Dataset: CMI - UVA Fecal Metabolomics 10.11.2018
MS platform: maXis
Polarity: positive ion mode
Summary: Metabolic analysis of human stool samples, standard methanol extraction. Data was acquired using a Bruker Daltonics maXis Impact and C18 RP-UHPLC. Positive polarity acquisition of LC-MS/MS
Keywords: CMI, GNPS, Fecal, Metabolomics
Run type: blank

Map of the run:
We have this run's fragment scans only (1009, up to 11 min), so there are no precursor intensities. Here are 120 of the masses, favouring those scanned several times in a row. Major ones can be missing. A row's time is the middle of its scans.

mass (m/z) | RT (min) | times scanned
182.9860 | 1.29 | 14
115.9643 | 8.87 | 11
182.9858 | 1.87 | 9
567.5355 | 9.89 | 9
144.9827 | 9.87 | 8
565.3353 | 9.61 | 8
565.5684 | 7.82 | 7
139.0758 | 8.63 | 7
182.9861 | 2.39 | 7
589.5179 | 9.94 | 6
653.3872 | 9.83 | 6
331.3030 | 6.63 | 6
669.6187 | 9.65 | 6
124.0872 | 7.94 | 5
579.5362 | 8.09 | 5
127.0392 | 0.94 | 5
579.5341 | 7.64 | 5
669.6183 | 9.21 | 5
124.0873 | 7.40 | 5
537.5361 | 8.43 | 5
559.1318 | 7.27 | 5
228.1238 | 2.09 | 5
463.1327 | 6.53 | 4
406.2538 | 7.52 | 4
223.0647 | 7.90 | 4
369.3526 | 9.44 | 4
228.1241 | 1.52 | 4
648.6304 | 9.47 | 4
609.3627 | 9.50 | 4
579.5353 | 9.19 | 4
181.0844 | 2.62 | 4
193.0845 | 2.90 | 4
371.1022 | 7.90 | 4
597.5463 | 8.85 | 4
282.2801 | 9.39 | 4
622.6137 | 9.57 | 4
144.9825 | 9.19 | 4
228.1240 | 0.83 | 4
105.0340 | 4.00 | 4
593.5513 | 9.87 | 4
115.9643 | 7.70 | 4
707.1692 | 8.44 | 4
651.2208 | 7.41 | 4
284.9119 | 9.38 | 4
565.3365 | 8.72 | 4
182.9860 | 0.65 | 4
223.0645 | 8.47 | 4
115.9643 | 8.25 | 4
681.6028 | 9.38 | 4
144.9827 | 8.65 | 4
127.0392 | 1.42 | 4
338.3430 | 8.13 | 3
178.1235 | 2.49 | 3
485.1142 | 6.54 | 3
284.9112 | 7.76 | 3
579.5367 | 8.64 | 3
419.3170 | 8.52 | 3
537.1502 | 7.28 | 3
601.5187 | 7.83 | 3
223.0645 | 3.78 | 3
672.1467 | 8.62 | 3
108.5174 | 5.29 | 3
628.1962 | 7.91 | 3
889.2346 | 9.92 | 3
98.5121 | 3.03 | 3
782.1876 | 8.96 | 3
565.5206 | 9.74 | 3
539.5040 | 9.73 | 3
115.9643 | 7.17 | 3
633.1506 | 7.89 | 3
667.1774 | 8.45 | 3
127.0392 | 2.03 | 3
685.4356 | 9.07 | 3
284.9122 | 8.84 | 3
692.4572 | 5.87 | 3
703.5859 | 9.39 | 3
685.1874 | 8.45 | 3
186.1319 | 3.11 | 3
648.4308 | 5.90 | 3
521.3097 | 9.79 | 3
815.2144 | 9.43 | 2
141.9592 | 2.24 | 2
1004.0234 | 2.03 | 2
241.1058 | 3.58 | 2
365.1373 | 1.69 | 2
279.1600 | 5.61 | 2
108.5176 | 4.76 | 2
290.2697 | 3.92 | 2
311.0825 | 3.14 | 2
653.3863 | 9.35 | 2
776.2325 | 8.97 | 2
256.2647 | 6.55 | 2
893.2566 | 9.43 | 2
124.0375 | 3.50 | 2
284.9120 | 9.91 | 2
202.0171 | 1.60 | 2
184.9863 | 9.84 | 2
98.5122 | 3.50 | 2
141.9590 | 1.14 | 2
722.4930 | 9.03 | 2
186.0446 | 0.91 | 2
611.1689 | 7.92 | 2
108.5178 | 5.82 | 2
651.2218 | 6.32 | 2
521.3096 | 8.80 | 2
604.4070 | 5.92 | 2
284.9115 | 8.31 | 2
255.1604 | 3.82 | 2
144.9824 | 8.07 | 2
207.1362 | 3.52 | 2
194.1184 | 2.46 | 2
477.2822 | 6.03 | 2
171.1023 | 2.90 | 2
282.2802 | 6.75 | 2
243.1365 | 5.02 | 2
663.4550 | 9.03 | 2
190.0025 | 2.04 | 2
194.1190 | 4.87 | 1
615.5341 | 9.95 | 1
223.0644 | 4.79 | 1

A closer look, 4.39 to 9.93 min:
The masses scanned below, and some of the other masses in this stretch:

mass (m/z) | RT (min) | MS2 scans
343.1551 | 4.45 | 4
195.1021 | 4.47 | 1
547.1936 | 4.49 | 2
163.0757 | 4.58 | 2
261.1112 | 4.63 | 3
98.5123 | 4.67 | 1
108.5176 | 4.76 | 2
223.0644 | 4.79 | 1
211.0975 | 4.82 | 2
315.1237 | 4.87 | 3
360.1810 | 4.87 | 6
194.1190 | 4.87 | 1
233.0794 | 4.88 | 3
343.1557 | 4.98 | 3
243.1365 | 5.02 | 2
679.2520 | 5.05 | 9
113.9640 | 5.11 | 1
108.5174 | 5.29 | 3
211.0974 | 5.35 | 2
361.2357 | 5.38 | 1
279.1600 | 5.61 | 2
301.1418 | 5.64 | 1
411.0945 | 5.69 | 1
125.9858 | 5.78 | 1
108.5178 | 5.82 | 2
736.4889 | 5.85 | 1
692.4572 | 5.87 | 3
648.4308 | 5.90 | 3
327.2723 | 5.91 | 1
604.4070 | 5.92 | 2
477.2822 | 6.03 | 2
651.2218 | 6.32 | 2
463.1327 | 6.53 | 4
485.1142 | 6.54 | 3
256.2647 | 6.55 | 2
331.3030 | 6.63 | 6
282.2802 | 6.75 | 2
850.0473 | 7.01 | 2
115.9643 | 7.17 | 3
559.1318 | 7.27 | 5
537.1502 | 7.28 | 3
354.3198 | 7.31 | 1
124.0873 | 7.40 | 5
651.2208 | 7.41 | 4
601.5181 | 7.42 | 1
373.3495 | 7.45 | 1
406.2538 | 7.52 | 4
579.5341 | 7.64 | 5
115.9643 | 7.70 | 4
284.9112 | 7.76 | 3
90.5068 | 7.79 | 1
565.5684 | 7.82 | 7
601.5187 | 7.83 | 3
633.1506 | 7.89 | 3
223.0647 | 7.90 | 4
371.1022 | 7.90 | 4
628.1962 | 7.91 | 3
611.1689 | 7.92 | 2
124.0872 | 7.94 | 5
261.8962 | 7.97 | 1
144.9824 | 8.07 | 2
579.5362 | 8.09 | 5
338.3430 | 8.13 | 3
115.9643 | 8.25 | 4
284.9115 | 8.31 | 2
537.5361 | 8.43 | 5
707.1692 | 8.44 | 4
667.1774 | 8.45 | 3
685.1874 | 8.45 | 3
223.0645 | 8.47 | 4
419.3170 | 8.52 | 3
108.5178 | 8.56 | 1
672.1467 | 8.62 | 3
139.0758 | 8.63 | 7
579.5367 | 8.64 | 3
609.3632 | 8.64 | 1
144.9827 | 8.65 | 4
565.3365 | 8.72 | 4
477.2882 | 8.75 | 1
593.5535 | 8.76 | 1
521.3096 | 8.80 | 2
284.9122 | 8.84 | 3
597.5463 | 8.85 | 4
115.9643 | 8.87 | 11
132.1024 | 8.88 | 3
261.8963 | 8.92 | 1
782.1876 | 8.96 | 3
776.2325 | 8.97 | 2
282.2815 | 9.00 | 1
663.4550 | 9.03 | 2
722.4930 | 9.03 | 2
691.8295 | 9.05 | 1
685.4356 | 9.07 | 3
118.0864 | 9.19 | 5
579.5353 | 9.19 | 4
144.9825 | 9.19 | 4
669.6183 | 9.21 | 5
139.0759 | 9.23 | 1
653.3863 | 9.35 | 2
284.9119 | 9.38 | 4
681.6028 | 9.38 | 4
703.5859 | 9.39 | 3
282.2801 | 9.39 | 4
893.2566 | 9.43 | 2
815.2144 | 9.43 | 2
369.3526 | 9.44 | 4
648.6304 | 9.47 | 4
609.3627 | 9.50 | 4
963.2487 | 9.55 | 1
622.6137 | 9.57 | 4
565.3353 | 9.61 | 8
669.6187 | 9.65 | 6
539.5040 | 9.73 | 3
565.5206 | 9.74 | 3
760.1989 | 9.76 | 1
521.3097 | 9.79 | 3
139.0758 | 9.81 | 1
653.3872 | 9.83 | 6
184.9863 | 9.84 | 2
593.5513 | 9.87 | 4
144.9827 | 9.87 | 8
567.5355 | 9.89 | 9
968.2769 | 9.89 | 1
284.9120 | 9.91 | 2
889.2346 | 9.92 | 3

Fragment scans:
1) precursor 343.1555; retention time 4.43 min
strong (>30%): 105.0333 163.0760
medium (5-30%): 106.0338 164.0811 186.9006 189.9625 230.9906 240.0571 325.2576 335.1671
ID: Likely Di(propylene glycol) dibenzoate, CC(COCC(C)OC(=O)c1ccccc1)OC(=O)c1ccccc1 or a close isomer (C20H22O5, [M+H]+). Confidence 0.74. Likely class: Benzene and substituted derivatives.
Ranked candidates for C20H22O5 [M+H]+:
  0.43 Di(propylene glycol) dibenzoate, CC(COCC(C)OC(=O)c1ccccc1)OC(=O)c1ccccc1
  0.09 2-(2-benzoyloxypropoxy)propyl benzoate, CC(COC(=O)c1ccccc1)OCC(C)OC(=O)c1ccccc1
  0.08 3-(3-benzoyloxypropoxy)propyl benzoate, O=C(OCCCOCCCOC(=O)c1ccccc1)c1ccccc1
  0.40 none of these
Fragment ions:
  163.0760: C10H11O2+ (loss of C10H12O3)
  105.0333: C7H5O+

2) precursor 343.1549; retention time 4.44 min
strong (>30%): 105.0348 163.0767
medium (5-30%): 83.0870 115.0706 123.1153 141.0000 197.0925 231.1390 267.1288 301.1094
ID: Likely Di(propylene glycol) dibenzoate, CC(COCC(C)OC(=O)c1ccccc1)OC(=O)c1ccccc1 or a close isomer (C20H22O5, [M+H]+). Confidence 0.74.
Ranked candidates for C20H22O5 [M+H]+:
  0.40 Di(propylene glycol) dibenzoate, CC(COCC(C)OC(=O)c1ccccc1)OC(=O)c1ccccc1
  0.22 2-(2-benzoyloxypropoxy)propyl benzoate, CC(COC(=O)c1ccccc1)OCC(C)OC(=O)c1ccccc1
  0.09 3-(3-benzoyloxypropoxy)propyl benzoate, O=C(OCCCOCCCOC(=O)c1ccccc1)c1ccccc1
  0.29 none of these
Fragment ions:
  301.1094: C17H17O5+ (loss of C3H6)
  231.1390: C15H19O2+ (loss of C5H4O3)
  163.0767: C10H11O2+ (loss of C10H12O3)
  105.0348: C7H5O+

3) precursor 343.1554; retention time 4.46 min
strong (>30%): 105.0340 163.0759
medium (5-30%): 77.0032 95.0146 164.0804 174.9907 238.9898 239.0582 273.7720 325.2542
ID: [M+H]+ of C20H22O5; best candidate, uncertain: Di(propylene glycol) dibenzoate, CC(COCC(C)OC(=O)c1ccccc1)OC(=O)c1ccccc1. Confidence 0.54. Likely class: Benzene and substituted derivatives.
Ranked candidates for C20H22O5 [M+H]+:
  0.54 Di(propylene glycol) dibenzoate, CC(COCC(C)OC(=O)c1ccccc1)OC(=O)c1ccccc1
  0.09 2-(2-benzoyloxypropoxy)propyl benzoate, CC(COC(=O)c1ccccc1)OCC(C)OC(=O)c1ccccc1
  0.07 3-(3-benzoyloxypropoxy)propyl benzoate, O=C(OCCCOCCCOC(=O)c1ccccc1)c1ccccc1
  0.30 none of these
Fragment ions:
  163.0759: C10H11O2+ (loss of C10H12O3)
  105.0340: C7H5O+

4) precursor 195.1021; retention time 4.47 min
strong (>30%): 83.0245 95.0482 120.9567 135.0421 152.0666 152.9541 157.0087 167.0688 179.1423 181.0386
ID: Ion formula probably C11H15O3+. Some main peaks are unassigned, so the spectrum may be mixed.

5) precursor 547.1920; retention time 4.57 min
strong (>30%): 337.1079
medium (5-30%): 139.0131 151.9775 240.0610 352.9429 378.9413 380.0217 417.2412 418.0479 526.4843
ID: Low-mass fragments fit 139.0131 C5H3N2O3+.

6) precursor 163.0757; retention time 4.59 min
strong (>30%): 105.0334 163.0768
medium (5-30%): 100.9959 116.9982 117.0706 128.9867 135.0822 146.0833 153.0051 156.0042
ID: C10H11O2+; most likely C10H10O2 as [M+H]+. No structure assigned. Confidence 0.83.
Ranked candidates for C10H10O2 [M+H]+:
  0.37 1-(7-methoxycyclohepta-1,3,4,6-tetraen-1-yl)ethanone, COC1=CC=C=CC=C1C(C)=O
  0.19 Benzoylacetone, CC(=O)CC(=O)c1ccccc1
  0.08 1-cyclopenta-2,4-dien-1-ylidene-5-hydroxypent-3-en-2-one, O=C(C=CCO)C=C1C=CC=C1
  0.36 none of these
Fragment ions:
  163.0768: precursor
  117.0706: C9H9+ (loss of CH2O2)
  105.0334: C7H5O+ (loss of C3H6O)

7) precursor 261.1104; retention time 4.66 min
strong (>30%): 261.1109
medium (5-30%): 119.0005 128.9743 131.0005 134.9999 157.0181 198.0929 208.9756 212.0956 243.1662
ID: Ion formula probably C13H18NaO4+. A better scan would help confirm this.

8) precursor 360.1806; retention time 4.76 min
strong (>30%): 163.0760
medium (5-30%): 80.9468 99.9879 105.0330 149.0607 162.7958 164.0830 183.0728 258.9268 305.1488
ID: Ion formula probably C20H26NO5+. Confidence 0.90.
Fragment ions:
  164.0830: C10H12O2+•
  163.0760: C10H11O2+ (loss of C10H15NO3)
  149.0607: C9H9O2+
  105.0330: C7H5O+

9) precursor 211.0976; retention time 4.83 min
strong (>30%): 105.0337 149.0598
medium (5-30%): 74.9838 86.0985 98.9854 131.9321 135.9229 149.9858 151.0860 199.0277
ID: C11H15O4+; most likely C11H14O4 as [M+H]+. No structure assigned. Confidence 0.77.
Ranked candidates for C11H14O4 [M+H]+:
  0.46 2-(2-Hydroxyethoxy)ethyl benzoate, O=C(OCCOCCO)c1ccccc1
  0.05 2-(methoxymethoxy)ethyl benzoate, COCOCCOC(=O)c1ccccc1
  0.49 none of these
Fragment ions:
  149.0598: C9H9O2+ (loss of C2H6O2)
  105.0337: C7H5O+ (loss of C4H10O3)

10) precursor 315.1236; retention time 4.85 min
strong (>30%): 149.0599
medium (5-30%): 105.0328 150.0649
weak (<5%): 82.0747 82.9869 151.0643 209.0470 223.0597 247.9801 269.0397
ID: [M+H]+ of C18H18O5; best candidate, uncertain: Diethylene glycol dibenzoate, O=C(OCCOCCOC(=O)c1ccccc1)c1ccccc1. A better scan would help confirm this. Confidence 0.67.
Ranked candidates for C18H18O5 [M+H]+:
  0.67 Diethylene glycol dibenzoate, O=C(OCCOCCOC(=O)c1ccccc1)c1ccccc1
  0.33 none of these
Fragment ions:
  149.0599: C9H9O2+ (loss of C9H10O3)
  105.0328: C7H5O+

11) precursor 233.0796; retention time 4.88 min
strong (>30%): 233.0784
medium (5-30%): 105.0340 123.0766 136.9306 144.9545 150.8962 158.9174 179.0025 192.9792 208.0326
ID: Ion formula probably C11H14NaO4+. A better scan would help confirm this.

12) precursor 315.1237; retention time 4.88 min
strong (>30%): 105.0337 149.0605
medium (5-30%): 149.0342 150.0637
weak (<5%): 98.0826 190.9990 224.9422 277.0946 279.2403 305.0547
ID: C18H19O5+; most likely C18H18O5 as [M+H]+. No structure assigned. A better scan would help confirm this. Confidence 0.87.
Ranked candidates for C18H18O5 [M+H]+:
  0.35 Diethylene glycol dibenzoate, O=C(OCCOCCOC(=O)c1ccccc1)c1ccccc1
  0.65 none of these
Fragment ions:
  149.0605: C9H9O2+ (loss of C9H10O3)
  105.0337: C7H5O+

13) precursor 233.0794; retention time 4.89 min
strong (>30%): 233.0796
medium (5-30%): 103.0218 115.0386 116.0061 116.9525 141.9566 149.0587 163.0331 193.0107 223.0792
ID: Ion formula probably C11H14NaO4+. A better scan would help confirm this.

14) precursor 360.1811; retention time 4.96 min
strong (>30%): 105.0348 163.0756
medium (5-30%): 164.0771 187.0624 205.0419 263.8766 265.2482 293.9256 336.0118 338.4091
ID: C20H26NO5+; most likely C20H25NO5 as [M+H]+. No structure assigned. Confidence 0.81.
Ranked candidates for C20H22O5 [M+NH4]+:
  0.19 Di(propylene glycol) dibenzoate, CC(COCC(C)OC(=O)c1ccccc1)OC(=O)c1ccccc1
  0.03 2-(2-benzoyloxypropoxy)propyl benzoate, CC(COC(=O)c1ccccc1)OCC(C)OC(=O)c1ccccc1
  0.03 3-(2-benzoyloxypropoxy)propyl benzoate, CC(COCCCOC(=O)c1ccccc1)OC(=O)c1ccccc1
  0.75 none of these
Fragment ions:
  187.0624: C11H9NO2+•
  163.0756: C10H11O2+ (loss of C10H15NO3)
  105.0348: C7H5O+

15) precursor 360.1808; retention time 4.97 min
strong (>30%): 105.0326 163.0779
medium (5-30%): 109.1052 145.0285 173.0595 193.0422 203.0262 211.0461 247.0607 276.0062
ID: Composition C20H26NO5+; not identified further. Some main peaks are unassigned, so the spectrum may be mixed.

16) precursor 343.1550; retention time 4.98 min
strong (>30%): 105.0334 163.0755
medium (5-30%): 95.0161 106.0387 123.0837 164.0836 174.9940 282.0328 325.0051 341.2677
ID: Likely Di(propylene glycol) dibenzoate, CC(COCC(C)OC(=O)c1ccccc1)OC(=O)c1ccccc1 or a close isomer (C20H22O5, [M+H]+). Confidence 0.74.
Ranked candidates for C20H22O5 [M+H]+:
  0.43 Di(propylene glycol) dibenzoate, CC(COCC(C)OC(=O)c1ccccc1)OC(=O)c1ccccc1
  0.21 2-(2-benzoyloxypropoxy)propyl benzoate, CC(COC(=O)c1ccccc1)OCC(C)OC(=O)c1ccccc1
  0.08 3-(3-benzoyloxypropoxy)propyl benzoate, O=C(OCCCOCCCOC(=O)c1ccccc1)c1ccccc1
  0.28 none of these
Fragment ions:
  164.0836: C10H12O2+•
  163.0755: C10H11O2+ (loss of C10H12O3)
  105.0334: C7H5O+

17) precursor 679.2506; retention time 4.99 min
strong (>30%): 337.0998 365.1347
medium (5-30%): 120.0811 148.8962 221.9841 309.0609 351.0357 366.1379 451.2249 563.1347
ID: Ion formula probably C38H40NaO10+. This ion alone may not settle the call. Confidence 0.70.
Fragment ions:
  563.1347: C31H24NaO9+ (loss of C7H16O)
  351.0357: C15H11O10+

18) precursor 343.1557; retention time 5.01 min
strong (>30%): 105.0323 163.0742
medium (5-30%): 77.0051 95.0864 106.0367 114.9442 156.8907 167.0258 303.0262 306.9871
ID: Composition C20H23O5+; not identified further. A better scan would help confirm this.

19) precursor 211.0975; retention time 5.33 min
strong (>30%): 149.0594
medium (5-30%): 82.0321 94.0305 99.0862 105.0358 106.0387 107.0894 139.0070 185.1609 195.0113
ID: [M+H]+ of C11H14O4, probably 2-(2-Hydroxyethoxy)ethyl benzoate, O=C(OCCOCCO)c1ccccc1. Confidence 0.72.
Ranked candidates for C11H14O4 [M+H]+:
  0.72 2-(2-Hydroxyethoxy)ethyl benzoate, O=C(OCCOCCO)c1ccccc1
  0.28 none of these
Fragment ions:
  149.0594: C9H9O2+ (piece *CCOC(=O)c1ccccc1)

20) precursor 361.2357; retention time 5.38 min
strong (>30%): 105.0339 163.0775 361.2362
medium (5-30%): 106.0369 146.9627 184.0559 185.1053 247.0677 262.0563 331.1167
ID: Ion formula probably C22H33O4+. The call may need more than this one scan.

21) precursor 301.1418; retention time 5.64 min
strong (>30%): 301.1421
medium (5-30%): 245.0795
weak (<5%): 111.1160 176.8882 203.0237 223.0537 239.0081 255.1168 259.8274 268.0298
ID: Ion formula probably C16H22NaO4+.

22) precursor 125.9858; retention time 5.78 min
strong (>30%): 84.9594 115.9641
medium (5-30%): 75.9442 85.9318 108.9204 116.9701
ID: Likely inorganic or metal-containing ion. Confidence 0.80.

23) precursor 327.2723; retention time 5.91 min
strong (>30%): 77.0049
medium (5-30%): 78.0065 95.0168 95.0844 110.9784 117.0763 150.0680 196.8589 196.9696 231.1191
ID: No annotation.

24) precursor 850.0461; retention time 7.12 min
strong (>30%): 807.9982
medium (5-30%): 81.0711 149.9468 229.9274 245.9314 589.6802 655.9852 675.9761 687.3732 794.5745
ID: Neutral losses: C3H6 to 807.9982. Low-mass fragments fit 81.0711 C6H9+.

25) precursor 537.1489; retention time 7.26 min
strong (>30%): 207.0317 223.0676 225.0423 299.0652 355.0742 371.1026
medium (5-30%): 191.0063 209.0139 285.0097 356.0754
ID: Likely siloxane background ion. Confidence 0.95.

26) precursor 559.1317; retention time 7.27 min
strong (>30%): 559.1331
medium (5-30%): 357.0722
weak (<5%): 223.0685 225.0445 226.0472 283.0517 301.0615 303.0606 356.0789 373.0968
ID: Unknown.

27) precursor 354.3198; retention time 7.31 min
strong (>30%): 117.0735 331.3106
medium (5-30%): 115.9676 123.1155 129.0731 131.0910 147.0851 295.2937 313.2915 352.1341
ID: Unassigned.

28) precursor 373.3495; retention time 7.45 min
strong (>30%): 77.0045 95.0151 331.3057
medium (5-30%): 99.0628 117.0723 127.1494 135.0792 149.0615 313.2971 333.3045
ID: Low-mass fragments fit 127.1494 C9H19+.

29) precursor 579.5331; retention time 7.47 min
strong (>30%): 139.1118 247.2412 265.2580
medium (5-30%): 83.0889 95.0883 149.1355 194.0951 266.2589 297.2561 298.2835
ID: Ion formula probably C37H71O4+. A better scan would help confirm this. Some main peaks are unassigned, so the spectrum may be mixed.

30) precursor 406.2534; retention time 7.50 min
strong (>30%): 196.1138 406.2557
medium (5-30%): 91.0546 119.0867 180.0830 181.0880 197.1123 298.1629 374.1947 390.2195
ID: [M+H]+ of C30H31N, probably diAMS, CC(C)(c1ccccc1)c1ccc(Nc2ccc(C(C)(C)c3ccccc3)cc2)cc1. Confidence 0.85.
Ranked candidates for C30H31N [M+H]+:
  0.85 diAMS, CC(C)(c1ccccc1)c1ccc(Nc2ccc(C(C)(C)c3ccccc3)cc2)cc1
  0.15 none of these
Fragment ions:
  406.2557: precursor
  390.2195: C29H28N+ (loss of CH4)
  196.1138: C14H14N+
  181.0880: C13H11N+•
  119.0867: C9H11+ (piece *C(C)(C)c1ccccc1)
  91.0546: C7H7+

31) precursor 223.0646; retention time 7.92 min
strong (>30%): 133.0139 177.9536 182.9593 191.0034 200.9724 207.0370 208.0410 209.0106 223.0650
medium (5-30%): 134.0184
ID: Unknown.

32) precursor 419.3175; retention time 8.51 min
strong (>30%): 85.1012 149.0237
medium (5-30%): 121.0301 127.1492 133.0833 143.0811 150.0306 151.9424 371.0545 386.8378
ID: C26H43O4+; most likely C26H42O4 as [M+H]+. No structure assigned. Confidence 0.84. Likely class: Benzene and substituted derivatives.
Ranked candidates for C26H42O4 [M+H]+:
  0.09 Diisononyl phthalate, CC(C)CCCCCCOC(=O)c1ccccc1C(=O)OCCCCCCC(C)C
  0.03 Bis(3,5,5-trimethylhexyl) phthalate, CC(CCOC(=O)c1ccccc1C(=O)OCCC(C)CC(C)(C)C)CC(C)(C)C
  0.88 none of these
Fragment ions:
  150.0306: C8H6O3+•
  149.0237: C8H5O3+
  127.1492: C9H19+
  85.1012: C6H13+

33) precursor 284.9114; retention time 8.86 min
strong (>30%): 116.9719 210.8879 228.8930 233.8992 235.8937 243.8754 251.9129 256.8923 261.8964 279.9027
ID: Likely inorganic or metal-containing ion. A better scan would help confirm this. Confidence 0.77.

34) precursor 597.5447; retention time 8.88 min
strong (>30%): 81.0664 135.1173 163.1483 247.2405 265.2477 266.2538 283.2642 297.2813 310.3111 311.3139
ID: Ion formula probably C37H73O5+. Some main peaks are unassigned, so the spectrum may be mixed.

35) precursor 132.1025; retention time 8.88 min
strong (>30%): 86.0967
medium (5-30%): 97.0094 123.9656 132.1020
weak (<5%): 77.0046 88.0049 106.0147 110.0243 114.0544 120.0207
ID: C6H14NO2+; most likely C6H13NO2 as [M+H]+. No structure assigned. Confidence 0.93. Likely class: Carboxylic acids and derivatives. A better scan would help confirm this.
Ranked candidates for C6H13NO2 [M+H]+:
  0.47 Leucine, CC(C)CC(N)C(=O)O
  0.06 Isoleucine, CCC(C)C(N)C(=O)O
  0.47 none of these
Fragment ions:
  132.1020: precursor
  86.0967: C5H12N+ (loss of CH2O2)

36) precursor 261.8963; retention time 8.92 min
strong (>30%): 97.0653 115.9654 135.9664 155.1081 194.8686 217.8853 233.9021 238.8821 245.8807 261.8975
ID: Neutral losses: CO to 233.9021.

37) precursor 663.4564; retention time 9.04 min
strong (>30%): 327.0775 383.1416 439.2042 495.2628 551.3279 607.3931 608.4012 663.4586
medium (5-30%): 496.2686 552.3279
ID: [M+H]+ of C42H63O4P. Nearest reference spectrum Tris(2,4-di-tert-butylphenyl)phosphate, CC(C)(C)c1ccc(OP(=O)(Oc2ccc(C(C)(C)C)cc2C(C)(C)C)Oc2ccc(C(C)(C)C)cc2C(C)(C)C)c(C(C)(C)C)c1; the fit is partial, so an isomer is as likely. Compound class: Organic acids and derivatives > Organic phosphoric acids and derivatives.
Fragment ions:
  663.4586: precursor
  608.4012: C38H57O4P+•
  607.3931: C38H56O4P+ (loss of C4H8)
  551.3279: C34H48O4P+ (loss of C8H16)
  439.2042: C26H32O4P+
  383.1416: C22H24O4P+
  327.0775: C18H16O4P+

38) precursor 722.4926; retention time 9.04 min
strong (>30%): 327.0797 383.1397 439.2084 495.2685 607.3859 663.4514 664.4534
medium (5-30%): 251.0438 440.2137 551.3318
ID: Ion formula probably C44H69NO5P+. Confidence 0.58.
Fragment ions:
  664.4534: C41H63NO4P+ (loss of C3H6O)
  663.4514: C42H64O4P+ (loss of C2H5NO)
  551.3318: C34H48O4P+ (loss of C10H21NO)
  495.2685: C30H40O4P+
  383.1397: C22H24O4P+

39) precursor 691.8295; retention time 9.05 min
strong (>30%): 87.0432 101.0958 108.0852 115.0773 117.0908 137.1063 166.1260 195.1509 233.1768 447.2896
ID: Low-mass fragments fit 87.0432 C4H7O2+.

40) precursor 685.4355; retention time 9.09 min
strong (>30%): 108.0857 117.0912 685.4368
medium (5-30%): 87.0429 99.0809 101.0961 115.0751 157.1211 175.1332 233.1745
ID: Comes out with scan 37, and together they fit one molecule, C42H63O4P, as [M+H]+ there and [M+Na]+ here. The ion is then C42H63NaO4P+.

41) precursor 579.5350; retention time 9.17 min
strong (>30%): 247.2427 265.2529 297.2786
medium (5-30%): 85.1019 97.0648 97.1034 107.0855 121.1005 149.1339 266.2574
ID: Ion formula probably C37H71O4+. Confidence 0.61.
Fragment ions:
  297.2786: C19H37O2+
  265.2529: C18H33O+
  247.2427: C18H31+
  149.1339: C11H17+
  121.1005: C9H13+
  107.0855: C8H11+
  97.0648: C6H9O+
  85.1019: C6H13+

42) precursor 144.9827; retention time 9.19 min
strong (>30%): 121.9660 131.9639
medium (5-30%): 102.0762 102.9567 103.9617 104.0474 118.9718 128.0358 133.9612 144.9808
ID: Likely inorganic or metal-containing ion. Confidence 0.80.

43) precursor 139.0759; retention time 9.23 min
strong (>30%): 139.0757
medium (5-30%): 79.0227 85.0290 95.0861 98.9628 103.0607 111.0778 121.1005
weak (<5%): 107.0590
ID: Ion formula probably C8H11O2+.

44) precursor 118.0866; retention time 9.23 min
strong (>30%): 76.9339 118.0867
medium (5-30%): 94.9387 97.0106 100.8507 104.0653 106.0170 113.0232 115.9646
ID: Ion formula probably C5H12NO2+. A better scan would help confirm this.

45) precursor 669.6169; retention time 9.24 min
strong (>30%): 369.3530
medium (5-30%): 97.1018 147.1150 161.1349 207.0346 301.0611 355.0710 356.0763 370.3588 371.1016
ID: Ion formula probably C45H81O3+.

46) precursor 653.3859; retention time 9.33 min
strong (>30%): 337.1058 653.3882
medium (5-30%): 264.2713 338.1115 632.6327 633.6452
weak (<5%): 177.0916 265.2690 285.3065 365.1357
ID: Ion formula probably C35H57O11+. A better scan would help confirm this. Confidence 0.76.
Fragment ions:
  653.3882: precursor
  337.1058: C20H17O5+
  177.0916: C11H13O2+

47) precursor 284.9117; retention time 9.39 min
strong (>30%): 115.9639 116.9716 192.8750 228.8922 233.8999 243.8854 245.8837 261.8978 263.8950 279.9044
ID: Likely inorganic or metal-containing ion. A better scan would help confirm this. Confidence 0.77.

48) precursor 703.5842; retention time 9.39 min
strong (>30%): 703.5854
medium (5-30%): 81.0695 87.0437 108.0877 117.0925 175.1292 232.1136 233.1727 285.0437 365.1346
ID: Ion formula probably C42H80NaO6+. This ion alone may not settle the call.

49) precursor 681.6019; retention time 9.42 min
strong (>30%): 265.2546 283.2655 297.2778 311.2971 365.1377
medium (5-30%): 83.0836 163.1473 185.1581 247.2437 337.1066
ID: Ion formula probably C42H81O6+. Confidence 0.60.
Fragment ions:
  311.2971: C20H39O2+
  297.2778: C19H37O2+
  283.2655: C18H35O2+
  265.2546: C18H33O+
  247.2437: C18H31+
  163.1473: C12H19+

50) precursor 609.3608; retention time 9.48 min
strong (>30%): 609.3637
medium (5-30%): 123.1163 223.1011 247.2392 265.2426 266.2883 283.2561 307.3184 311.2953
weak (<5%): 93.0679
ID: Unassigned.

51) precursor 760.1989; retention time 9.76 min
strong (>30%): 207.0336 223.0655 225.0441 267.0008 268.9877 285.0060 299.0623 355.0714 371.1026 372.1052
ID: Likely siloxane background ion. A better scan would help confirm this. Confidence 0.84.

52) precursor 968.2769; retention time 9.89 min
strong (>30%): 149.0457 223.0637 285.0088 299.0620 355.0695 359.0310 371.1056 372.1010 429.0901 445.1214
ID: Likely siloxane background ion. Confidence 0.95.

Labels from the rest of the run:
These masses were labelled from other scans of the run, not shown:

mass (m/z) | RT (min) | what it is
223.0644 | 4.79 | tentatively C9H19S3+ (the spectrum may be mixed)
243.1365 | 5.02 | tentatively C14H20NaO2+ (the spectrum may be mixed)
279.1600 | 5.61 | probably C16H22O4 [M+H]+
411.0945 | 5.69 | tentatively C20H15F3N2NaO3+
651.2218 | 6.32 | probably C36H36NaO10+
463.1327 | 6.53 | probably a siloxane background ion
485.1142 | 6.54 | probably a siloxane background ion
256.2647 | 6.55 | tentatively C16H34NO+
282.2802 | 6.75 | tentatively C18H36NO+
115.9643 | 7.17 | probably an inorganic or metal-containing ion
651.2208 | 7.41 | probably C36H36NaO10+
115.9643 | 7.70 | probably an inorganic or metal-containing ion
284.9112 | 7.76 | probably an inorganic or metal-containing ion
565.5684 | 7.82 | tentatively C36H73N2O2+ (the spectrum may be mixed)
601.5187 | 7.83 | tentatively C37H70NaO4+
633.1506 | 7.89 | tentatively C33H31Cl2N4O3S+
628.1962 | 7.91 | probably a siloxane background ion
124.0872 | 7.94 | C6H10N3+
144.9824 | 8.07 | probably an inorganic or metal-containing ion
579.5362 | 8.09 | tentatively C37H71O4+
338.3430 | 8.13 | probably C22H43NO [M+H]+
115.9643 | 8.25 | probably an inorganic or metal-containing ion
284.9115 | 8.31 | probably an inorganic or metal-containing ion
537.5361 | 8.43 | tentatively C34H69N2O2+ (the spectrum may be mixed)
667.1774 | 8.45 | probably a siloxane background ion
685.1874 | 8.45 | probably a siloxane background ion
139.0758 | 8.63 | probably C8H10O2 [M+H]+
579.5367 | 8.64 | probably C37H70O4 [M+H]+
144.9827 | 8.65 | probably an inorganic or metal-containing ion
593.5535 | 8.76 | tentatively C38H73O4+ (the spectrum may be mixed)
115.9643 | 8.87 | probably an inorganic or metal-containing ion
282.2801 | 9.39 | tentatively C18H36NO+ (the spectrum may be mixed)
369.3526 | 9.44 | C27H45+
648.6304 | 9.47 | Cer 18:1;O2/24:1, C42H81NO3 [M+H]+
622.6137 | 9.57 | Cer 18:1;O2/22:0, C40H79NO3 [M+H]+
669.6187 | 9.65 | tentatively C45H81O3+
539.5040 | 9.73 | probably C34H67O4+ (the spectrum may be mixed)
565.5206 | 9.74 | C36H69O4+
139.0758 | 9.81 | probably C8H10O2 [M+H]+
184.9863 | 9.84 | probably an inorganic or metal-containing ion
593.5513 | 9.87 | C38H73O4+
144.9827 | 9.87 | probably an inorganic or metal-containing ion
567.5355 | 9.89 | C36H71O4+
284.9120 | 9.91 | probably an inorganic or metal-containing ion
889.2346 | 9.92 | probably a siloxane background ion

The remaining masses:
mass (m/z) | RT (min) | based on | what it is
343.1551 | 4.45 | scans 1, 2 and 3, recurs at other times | likely Di(propylene glycol) dibenzoate or an isomer, C20H22O5 [M+H]+, usually a lab contaminant (perhaps background, or a peak's tail)
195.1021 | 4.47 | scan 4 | tentatively C11H15O3+ (the spectrum may be mixed)
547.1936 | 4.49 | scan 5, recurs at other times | unknown (perhaps background, or a peak's tail)
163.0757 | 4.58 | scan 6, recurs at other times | probably C10H10O2 [M+H]+ (perhaps background, or a peak's tail)
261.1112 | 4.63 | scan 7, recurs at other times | tentatively C13H18NaO4+ (perhaps background, or a peak's tail)
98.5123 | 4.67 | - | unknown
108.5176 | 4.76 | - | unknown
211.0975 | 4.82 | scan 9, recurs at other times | probably C11H14O4 [M+H]+ (perhaps background, or a peak's tail)
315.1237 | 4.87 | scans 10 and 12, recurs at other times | tentatively Diethylene glycol dibenzoate, C18H18O5 [M+H]+, usually a lab contaminant (perhaps background, or a peak's tail)
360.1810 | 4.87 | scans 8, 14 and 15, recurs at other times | probably C20H25NO5 [M+H]+ (perhaps background, or a peak's tail)
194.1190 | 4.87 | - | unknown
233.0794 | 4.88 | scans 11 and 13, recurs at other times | tentatively C11H14NaO4+ (perhaps background, or a peak's tail)
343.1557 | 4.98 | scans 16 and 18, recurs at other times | likely Di(propylene glycol) dibenzoate or an isomer, C20H22O5 [M+H]+, usually a lab contaminant (perhaps background, or a peak's tail)
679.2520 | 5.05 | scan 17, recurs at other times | tentatively C38H40NaO10+ (perhaps background, or a peak's tail)
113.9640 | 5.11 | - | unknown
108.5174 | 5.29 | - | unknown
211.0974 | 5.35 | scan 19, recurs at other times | likely 2-(2-Hydroxyethoxy)ethyl benzoate, C11H14O4 [M+H]+, usually a lab contaminant (perhaps background, or a peak's tail)
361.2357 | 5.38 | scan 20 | tentatively C22H33O4+
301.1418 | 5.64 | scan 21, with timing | probably [M+Na]+ of the molecule that gives 279.1600 (C16H22O4)
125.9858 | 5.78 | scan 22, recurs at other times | probably an inorganic or metal-containing ion (perhaps background, or a peak's tail)
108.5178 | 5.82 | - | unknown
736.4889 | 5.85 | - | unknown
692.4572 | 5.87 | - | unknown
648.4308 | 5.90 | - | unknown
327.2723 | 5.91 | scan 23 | unknown
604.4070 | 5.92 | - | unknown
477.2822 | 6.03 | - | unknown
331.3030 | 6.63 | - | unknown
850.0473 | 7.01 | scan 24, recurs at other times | unknown (perhaps background, or a peak's tail)
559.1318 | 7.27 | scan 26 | unknown
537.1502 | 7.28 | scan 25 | probably a siloxane background ion
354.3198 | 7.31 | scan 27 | unknown
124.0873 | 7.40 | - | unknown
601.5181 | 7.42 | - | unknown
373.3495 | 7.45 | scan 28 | unknown
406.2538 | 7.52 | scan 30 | likely diAMS, C30H31N [M+H]+, usually a lab contaminant
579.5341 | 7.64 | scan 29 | tentatively C37H71O4+ (the spectrum may be mixed)
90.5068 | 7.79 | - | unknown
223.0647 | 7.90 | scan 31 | unknown
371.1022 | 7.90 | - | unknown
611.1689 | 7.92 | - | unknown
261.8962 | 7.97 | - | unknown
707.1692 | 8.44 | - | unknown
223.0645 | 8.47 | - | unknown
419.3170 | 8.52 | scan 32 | probably C26H42O4 [M+H]+
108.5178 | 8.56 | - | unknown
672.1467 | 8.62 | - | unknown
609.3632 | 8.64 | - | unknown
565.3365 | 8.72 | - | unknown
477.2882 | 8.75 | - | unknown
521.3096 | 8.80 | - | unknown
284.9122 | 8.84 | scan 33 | probably an inorganic or metal-containing ion
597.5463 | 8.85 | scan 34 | tentatively C37H73O5+ (the spectrum may be mixed)
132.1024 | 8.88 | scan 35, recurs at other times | probably C6H13NO2 [M+H]+ (perhaps background, or a peak's tail)
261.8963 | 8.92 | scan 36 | unknown
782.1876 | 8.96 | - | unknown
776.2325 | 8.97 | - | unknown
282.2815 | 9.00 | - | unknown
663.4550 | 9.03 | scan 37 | tentatively Tris(2,4-di-tert-butylphenyl)phosphate or an isomer, C42H63O4P [M+H]+, usually a lab contaminant
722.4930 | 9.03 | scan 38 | tentatively C44H69NO5P+
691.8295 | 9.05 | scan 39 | unknown
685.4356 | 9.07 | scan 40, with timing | probably [M+Na]+ of the molecule that gives 663.4550 (tentatively Tris(2,4-di-tert-butylphenyl)phosphate or an isomer), usually a lab contaminant
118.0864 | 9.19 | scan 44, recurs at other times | tentatively C5H12NO2+ (perhaps background, or a peak's tail)
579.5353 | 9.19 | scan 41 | tentatively C37H71O4+
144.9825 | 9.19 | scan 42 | probably an inorganic or metal-containing ion
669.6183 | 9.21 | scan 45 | tentatively C45H81O3+
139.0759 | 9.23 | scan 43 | tentatively C8H11O2+
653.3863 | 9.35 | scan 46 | tentatively C35H57O11+
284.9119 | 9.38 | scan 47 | probably an inorganic or metal-containing ion
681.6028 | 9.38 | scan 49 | tentatively C42H81O6+
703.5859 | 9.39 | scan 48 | tentatively C42H80NaO6+
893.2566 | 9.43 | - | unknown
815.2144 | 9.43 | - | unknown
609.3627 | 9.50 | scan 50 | unknown
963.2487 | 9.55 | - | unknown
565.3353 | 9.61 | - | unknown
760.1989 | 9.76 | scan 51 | probably a siloxane background ion
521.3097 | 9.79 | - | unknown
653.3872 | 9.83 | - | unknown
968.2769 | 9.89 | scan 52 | probably a siloxane background ion

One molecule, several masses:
- At 5.61 min, 2 masses probably come from one molecule, C16H22O4: 279.1600 [M+H]+ and 301.1418 [M+Na]+.
- At 9.03 min, 2 masses probably come from one molecule, tentatively Tris(2,4-di-tert-butylphenyl)phosphate or an isomer (C42H63O4P), usually a lab contaminant: 663.4550 [M+H]+ and 685.4356 [M+Na]+.